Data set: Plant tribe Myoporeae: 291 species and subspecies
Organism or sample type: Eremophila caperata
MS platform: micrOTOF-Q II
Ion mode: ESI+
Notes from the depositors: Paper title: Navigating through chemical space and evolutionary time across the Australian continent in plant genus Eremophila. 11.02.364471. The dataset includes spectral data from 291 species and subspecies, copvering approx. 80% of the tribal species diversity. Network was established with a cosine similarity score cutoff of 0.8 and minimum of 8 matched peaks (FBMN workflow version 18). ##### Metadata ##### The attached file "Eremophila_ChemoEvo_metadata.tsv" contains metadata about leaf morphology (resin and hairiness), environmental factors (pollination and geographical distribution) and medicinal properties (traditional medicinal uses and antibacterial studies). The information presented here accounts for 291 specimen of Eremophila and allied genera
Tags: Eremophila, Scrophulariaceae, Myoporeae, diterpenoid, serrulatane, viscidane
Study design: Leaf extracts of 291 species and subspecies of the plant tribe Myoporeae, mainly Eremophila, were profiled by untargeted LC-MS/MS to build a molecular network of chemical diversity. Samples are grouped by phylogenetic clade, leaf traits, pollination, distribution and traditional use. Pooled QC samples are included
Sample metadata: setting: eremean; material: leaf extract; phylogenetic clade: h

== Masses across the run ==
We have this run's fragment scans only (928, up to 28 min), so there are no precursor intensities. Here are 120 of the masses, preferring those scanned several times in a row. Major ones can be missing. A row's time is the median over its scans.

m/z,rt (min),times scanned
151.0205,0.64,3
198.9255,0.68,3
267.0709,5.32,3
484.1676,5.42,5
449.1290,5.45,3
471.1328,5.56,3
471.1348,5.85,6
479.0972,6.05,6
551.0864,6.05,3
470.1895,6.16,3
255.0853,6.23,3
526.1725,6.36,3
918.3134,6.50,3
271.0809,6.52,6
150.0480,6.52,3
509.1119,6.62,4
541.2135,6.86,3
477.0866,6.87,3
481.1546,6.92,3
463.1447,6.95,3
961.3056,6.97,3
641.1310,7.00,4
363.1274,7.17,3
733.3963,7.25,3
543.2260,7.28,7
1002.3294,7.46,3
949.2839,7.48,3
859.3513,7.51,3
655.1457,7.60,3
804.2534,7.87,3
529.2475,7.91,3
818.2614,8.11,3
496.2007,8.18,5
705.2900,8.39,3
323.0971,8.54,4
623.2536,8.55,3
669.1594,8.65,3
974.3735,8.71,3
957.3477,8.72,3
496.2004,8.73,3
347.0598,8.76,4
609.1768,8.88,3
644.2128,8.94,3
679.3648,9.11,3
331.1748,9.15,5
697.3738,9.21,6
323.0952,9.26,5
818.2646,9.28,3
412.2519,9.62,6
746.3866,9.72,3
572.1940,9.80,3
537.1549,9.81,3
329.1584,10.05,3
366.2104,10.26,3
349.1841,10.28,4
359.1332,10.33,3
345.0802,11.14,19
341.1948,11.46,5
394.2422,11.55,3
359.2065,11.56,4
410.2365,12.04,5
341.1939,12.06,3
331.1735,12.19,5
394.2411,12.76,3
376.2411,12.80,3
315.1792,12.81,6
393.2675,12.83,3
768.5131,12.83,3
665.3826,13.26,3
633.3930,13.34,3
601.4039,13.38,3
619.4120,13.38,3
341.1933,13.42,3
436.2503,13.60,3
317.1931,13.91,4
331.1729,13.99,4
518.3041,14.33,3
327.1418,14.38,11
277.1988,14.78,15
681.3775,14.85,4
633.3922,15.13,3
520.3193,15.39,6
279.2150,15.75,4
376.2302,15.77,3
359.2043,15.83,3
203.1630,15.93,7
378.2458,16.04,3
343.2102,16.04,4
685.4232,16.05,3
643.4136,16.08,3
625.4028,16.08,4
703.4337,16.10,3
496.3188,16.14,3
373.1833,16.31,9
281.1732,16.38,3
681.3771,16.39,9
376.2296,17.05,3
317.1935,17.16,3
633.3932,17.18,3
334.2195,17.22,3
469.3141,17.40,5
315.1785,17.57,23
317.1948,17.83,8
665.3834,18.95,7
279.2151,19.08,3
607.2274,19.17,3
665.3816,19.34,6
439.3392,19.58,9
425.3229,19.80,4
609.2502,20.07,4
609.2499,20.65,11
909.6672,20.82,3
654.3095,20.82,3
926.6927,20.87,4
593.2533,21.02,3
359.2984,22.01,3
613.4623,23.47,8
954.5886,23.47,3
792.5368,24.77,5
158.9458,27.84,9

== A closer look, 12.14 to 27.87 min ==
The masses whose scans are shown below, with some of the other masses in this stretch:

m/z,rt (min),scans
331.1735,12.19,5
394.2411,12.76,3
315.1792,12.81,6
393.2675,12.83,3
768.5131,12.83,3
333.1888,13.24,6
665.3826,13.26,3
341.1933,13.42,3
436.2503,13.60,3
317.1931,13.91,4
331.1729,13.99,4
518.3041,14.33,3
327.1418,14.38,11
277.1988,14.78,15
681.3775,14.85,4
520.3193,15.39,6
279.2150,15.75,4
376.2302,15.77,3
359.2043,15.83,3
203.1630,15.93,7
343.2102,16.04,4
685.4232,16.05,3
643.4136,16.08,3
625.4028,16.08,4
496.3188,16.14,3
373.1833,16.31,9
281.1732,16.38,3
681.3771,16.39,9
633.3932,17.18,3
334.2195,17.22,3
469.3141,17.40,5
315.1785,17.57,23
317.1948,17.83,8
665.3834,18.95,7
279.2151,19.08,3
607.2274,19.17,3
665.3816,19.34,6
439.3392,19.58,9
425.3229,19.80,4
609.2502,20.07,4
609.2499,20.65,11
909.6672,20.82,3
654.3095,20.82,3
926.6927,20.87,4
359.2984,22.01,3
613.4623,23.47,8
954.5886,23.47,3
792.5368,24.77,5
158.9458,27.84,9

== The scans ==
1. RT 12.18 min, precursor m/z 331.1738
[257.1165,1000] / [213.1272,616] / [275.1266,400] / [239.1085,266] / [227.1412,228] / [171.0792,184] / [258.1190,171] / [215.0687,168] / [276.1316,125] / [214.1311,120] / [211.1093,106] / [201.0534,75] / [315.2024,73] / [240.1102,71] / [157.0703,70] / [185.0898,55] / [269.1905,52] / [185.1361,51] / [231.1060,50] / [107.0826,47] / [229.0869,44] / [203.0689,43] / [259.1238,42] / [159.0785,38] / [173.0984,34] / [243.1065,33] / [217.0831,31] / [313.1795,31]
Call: Tentative composition C16H27O7+. A better scan would help confirm this.

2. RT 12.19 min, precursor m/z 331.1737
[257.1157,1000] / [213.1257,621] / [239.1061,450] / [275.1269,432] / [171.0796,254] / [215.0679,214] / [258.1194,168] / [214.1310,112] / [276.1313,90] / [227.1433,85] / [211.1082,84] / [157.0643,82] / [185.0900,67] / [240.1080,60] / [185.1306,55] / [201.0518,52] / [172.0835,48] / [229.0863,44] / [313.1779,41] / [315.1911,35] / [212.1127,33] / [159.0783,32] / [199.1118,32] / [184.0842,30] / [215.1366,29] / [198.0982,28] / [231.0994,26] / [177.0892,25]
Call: Tentative composition C16H27O7+. A better scan would help confirm this.

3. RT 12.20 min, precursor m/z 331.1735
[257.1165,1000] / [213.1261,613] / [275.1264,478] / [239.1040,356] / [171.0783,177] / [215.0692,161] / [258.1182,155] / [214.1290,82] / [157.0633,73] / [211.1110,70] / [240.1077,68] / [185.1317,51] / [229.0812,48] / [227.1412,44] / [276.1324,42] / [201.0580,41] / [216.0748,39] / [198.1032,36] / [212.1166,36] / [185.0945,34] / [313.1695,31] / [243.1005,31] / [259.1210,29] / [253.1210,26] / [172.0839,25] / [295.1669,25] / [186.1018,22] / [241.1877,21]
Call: Tentative composition C16H27O7+. A better scan would help confirm this.

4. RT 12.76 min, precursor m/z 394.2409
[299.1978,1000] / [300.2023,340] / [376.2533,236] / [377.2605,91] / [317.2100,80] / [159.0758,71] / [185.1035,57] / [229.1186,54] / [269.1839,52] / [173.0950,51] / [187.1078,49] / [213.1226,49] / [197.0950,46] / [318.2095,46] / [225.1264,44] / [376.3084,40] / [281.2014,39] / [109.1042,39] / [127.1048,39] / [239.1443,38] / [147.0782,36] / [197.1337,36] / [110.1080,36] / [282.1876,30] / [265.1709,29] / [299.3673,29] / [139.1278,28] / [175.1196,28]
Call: Tentative composition C22H36NO3S+.
Annotated peaks: 173.0950: C12H13O+; 197.0950: C14H13O+; 299.1978: C20H27O2+; 317.2100: C20H29O3+ loss of C2H7NS

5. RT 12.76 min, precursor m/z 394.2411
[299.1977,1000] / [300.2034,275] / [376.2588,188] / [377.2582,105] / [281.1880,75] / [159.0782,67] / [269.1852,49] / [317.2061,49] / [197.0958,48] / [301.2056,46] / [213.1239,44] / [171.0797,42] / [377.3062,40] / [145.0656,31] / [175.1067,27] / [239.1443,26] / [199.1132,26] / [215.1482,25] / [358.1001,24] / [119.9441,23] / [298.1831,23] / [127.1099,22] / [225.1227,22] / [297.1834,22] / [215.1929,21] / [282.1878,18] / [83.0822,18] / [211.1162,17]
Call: Tentative composition C22H36NO3S+.
Annotated peaks: 171.0797: C12H11O+; 197.0958: C14H13O+; 281.1880: C20H25O+; 299.1977: C20H27O2+

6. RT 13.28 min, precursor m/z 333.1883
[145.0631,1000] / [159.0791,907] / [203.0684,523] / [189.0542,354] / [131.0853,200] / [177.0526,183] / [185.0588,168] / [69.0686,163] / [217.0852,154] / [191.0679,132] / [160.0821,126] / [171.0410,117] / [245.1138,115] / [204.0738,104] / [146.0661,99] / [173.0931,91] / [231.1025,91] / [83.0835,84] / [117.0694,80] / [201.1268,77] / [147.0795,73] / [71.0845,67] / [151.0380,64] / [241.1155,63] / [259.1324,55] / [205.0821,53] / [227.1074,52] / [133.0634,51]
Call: Reads as calcium adduct ion (CaC13H31N3O4+).

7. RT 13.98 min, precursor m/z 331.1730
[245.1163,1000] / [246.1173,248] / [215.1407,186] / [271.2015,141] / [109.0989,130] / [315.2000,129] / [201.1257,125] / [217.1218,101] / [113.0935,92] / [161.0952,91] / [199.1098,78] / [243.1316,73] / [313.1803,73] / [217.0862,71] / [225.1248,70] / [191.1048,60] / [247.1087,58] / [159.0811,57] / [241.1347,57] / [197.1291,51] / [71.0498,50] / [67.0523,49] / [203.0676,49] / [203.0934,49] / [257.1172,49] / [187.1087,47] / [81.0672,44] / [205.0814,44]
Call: Tentative composition C16H27O7+. The call may need more than this one scan.
Annotated peaks: 67.0523: C5H7+; 71.0498: C4H7O+; 159.0811: C11H11O+; 161.0952: C11H13O+; 199.1098: C14H15O+; 201.1257: C14H17O+; 203.0934: C9H15O5+ loss of C7H12O2; 215.1407: C15H19O+; 217.0862: C13H13O3+; 217.1218: C14H17O2+; 245.1163: C15H17O3+

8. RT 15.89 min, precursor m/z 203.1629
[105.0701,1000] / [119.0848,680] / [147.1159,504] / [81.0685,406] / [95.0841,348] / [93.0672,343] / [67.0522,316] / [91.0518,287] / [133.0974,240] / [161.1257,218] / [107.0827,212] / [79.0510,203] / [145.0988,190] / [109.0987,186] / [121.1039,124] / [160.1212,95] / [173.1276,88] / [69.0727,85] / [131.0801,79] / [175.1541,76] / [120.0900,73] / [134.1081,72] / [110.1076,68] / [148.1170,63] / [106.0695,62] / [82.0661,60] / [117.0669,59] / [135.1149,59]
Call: Tentative composition C11H23O3+. A better scan would help confirm this.

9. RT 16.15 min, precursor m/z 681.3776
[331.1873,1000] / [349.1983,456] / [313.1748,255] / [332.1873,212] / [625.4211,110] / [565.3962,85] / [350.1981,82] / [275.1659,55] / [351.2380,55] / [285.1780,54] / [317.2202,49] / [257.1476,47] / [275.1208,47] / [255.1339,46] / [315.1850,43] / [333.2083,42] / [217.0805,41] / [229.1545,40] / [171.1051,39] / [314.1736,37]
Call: Tentative composition C36H57O12+.
Annotated peaks: 275.1659: C17H23O3+; 331.1873: C20H27O4+; 333.2083: C20H29O4+; 351.2380: C17H35O7+

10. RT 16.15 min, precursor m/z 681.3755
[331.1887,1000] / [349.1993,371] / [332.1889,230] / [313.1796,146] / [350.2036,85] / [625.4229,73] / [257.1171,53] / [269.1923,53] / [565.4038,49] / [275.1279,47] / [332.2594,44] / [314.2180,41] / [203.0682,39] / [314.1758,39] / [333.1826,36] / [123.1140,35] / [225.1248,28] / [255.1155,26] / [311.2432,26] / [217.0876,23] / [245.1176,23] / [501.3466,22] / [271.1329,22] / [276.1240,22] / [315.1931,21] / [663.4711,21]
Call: Tentative composition C36H57O12+.
Annotated peaks: 257.1171: C16H17O3+; 269.1923: C19H25O+; 275.1279: C16H19O4+; 313.1796: C20H25O3+; 331.1887: C20H27O4+; 349.1993: C20H29O5+; 565.4038: C33H57O7+ loss of C3O5

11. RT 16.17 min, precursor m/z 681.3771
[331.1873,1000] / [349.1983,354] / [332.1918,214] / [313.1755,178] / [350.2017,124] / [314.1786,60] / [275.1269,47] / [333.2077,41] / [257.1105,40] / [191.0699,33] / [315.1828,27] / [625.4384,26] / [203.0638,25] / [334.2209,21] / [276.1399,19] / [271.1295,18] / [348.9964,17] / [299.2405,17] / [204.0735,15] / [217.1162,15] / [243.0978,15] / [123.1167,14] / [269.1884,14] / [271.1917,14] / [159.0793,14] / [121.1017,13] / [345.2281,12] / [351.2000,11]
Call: Tentative composition C36H57O12+.
Annotated peaks: 275.1269: C16H19O4+; 331.1873: C20H27O4+; 333.2077: C20H29O4+

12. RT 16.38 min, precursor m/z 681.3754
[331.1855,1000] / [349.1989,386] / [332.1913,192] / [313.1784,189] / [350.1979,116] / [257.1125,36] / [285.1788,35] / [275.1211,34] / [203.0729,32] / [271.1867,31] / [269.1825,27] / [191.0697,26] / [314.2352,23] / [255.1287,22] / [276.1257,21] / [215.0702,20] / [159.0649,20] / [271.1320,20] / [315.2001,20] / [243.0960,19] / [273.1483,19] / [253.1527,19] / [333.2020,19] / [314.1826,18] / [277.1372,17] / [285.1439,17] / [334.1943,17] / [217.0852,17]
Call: Tentative composition C36H57O12+. Some main peaks are unassigned, so the spectrum may be mixed.

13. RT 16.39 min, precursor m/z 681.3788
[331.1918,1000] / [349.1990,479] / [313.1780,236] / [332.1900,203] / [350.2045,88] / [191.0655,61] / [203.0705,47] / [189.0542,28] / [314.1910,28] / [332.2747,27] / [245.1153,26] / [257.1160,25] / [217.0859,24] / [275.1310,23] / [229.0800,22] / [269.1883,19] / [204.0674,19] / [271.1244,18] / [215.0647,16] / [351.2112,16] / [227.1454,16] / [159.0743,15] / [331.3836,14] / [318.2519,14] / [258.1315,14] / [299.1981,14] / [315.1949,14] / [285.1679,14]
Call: Tentative composition C36H57O12+.
Annotated peaks: 203.0705: C12H11O3+; 313.1780: C20H25O3+; 331.1918: C20H27O4+; 349.1990: C20H29O5+

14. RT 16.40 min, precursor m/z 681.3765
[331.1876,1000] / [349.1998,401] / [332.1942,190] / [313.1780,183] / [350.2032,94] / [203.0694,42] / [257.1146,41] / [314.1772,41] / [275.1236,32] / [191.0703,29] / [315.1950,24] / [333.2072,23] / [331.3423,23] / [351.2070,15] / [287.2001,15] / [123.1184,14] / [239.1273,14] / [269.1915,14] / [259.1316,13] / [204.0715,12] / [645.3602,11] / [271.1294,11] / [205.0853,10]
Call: Tentative composition C36H57O12+.
Annotated peaks: 203.0694: C12H11O3+; 257.1146: C16H17O3+; 313.1780: C20H25O3+; 331.1876: C20H27O4+; 349.1998: C20H29O5+

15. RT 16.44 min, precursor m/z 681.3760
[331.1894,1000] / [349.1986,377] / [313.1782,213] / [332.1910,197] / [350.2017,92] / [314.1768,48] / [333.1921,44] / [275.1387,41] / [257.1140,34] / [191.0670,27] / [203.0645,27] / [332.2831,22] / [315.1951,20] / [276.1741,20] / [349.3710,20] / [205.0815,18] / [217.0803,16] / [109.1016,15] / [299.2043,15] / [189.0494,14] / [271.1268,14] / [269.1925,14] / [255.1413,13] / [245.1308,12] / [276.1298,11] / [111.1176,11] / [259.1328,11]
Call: Tentative composition C36H57O12+.
Annotated peaks: 313.1782: C20H25O3+; 331.1894: C20H27O4+

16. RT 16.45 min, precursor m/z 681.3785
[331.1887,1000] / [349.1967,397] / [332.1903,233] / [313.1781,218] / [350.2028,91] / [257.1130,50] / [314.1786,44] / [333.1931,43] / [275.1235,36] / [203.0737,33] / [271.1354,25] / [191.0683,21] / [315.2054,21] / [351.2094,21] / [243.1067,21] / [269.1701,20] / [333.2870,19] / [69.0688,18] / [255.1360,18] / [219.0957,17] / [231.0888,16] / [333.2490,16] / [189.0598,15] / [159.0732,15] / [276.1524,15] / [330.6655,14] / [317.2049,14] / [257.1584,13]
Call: Tentative composition C36H57O12+.
Annotated peaks: 313.1781: C20H25O3+; 331.1887: C20H27O4+

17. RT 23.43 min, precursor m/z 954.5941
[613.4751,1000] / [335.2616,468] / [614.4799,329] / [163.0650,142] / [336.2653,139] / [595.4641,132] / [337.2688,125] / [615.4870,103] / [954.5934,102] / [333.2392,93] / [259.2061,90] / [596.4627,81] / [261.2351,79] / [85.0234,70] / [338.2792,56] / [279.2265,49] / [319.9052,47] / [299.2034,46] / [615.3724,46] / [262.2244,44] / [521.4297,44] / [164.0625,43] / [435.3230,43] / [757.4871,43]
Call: Tentative composition C51H89NO13P+. A better scan would help confirm this.
Annotated peaks: 259.2061: C18H27O+; 299.2034: C20H27O2+; 333.2392: C21H33O3+; 338.2792: C17H41NO3P+

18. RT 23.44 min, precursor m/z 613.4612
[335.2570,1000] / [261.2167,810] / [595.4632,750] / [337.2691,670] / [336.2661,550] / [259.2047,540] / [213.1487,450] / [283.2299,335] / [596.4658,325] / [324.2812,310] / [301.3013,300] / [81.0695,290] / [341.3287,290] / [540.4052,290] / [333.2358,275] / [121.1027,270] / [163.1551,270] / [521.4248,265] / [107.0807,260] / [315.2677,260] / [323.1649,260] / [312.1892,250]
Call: Tentative composition C35H65O8+. A better scan would help confirm this.
Annotated peaks: 81.0695: C6H9+; 121.1027: C9H13+; 213.1487: C12H21O3+; 259.2047: C18H27O+; 315.2677: C22H35O+; 335.2570: C21H35O3+; 521.4248: C32H57O5+ loss of C3H8O3; 595.4632: C35H63O7+ loss of H2O
Chance of each structure for C35H64O8 [M+H]+: Annomuricin B, CCCCCCCCCCCCC(O)C1CCC(C(O)CCCC(O)C(O)CCCCCC(O)CC2=CC(C)OC2=O)O1 0.24; CCCCCCCCCCCCC(O)C1CCC(C(O)CCCCC(O)CCCCCC(O)CC2=CC(C)(O)OC2=O)O1 0.12; CCCCCCCCC(O)C(O)CCC(O)C1CCC(C(O)CCCCCCCCCCC(O)CC2=CC(C)OC2=O)O1 0.03; not listed 0.61

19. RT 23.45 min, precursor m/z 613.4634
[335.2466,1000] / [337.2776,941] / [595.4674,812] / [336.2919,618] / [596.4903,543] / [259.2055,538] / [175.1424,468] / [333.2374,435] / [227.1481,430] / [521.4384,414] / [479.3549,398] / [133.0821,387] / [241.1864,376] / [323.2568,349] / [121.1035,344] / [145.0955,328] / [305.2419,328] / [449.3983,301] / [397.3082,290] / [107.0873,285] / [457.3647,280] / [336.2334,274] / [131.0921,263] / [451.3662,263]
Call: Tentative composition C35H65O8+. A better scan would help confirm this.

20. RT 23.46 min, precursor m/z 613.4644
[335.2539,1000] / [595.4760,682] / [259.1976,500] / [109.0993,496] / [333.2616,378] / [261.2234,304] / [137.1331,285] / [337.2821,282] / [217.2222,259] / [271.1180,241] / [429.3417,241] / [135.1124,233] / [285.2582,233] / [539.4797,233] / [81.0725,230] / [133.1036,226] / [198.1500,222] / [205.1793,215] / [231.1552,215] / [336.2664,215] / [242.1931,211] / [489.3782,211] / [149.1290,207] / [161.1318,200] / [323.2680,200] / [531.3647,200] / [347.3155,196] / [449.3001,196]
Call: Tentative composition C35H65O8+. A better scan would help confirm this.

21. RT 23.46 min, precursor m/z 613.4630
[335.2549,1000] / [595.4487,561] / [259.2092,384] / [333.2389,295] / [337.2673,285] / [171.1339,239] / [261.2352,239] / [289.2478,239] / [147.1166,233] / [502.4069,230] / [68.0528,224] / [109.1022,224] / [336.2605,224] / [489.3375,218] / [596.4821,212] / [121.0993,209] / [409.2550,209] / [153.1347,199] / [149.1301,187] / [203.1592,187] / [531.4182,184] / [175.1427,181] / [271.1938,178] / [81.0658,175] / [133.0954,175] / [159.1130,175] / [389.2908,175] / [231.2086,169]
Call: Tentative composition C35H65O8+. A better scan would help confirm this.

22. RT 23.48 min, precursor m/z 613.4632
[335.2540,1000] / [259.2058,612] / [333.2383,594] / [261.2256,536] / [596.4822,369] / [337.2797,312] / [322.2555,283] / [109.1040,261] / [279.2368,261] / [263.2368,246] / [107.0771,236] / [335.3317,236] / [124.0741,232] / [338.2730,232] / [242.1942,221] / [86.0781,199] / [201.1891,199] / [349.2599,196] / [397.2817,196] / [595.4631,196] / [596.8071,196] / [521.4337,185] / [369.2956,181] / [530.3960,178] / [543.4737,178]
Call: Tentative composition C35H65O8+. A better scan would help confirm this.

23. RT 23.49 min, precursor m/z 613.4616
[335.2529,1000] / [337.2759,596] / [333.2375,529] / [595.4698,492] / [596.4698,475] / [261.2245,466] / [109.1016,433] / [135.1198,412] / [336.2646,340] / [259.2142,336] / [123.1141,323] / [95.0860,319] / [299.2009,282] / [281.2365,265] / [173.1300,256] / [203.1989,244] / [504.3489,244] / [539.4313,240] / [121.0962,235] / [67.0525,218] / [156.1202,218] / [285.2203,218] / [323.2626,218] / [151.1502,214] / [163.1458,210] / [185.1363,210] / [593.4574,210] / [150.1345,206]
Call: Tentative composition C35H65O8+. A better scan would help confirm this.

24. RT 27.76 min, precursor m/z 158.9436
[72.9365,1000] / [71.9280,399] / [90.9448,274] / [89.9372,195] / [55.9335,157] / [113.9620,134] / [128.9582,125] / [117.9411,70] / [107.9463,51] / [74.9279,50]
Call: Likely inorganic or metal-containing ion.

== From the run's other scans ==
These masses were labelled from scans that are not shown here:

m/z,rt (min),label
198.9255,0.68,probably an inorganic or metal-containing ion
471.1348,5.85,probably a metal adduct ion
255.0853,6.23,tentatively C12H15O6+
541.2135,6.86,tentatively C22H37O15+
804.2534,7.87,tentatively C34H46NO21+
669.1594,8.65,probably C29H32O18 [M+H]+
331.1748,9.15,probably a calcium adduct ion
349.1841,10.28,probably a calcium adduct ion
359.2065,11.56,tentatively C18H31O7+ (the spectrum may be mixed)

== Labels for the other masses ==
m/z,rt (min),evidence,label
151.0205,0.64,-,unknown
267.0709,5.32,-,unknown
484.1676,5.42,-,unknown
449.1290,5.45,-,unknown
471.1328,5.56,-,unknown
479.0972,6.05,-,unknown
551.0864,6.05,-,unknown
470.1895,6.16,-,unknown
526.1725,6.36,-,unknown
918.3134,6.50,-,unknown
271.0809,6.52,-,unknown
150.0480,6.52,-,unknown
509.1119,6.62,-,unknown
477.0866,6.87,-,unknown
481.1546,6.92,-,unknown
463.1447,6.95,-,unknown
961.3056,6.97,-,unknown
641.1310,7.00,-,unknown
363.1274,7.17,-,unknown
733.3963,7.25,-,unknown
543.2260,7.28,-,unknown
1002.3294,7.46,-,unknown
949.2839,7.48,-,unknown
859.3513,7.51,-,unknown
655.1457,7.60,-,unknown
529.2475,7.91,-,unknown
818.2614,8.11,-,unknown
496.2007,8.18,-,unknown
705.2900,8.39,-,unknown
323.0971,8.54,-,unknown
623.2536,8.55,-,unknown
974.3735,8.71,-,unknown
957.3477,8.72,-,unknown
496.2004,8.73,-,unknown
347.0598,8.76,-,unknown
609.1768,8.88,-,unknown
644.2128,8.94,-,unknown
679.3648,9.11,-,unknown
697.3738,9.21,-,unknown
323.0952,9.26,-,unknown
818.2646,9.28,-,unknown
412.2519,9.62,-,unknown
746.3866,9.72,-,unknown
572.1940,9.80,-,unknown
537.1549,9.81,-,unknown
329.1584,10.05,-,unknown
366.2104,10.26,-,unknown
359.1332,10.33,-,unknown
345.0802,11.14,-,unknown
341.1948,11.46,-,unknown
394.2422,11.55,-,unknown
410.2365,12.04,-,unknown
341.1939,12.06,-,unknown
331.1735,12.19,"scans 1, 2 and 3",tentatively C16H27O7+
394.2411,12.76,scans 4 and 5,tentatively C22H36NO3S+
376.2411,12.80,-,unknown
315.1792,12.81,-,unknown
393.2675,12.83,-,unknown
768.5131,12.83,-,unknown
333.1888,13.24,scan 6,probably a calcium adduct ion
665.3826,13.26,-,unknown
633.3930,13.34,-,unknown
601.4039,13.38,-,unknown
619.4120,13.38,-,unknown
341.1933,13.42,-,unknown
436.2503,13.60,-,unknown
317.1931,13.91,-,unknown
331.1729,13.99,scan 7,tentatively C16H27O7+
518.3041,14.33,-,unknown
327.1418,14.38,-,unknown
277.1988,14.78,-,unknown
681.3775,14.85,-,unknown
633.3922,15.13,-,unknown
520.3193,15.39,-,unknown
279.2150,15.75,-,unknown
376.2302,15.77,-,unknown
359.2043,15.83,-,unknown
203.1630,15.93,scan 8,tentatively C11H23O3+
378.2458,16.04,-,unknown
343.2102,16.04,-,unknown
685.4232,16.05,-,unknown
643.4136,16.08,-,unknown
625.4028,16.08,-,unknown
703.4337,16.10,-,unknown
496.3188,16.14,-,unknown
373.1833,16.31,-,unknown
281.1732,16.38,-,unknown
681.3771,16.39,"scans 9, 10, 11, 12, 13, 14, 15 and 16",tentatively C36H57O12+
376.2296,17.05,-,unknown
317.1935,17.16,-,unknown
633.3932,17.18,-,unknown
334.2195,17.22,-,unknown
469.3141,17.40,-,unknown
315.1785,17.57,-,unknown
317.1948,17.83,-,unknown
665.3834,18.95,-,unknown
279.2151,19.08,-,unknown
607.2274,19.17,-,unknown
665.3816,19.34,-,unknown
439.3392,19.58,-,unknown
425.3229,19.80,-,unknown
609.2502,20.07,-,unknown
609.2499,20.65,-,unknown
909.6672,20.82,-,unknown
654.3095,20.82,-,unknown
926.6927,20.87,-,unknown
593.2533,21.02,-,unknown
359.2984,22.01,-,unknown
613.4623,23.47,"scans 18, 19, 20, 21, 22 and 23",tentatively C35H65O8+
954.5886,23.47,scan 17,tentatively C51H89NO13P+
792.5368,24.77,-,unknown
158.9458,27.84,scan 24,probably an inorganic or metal-containing ion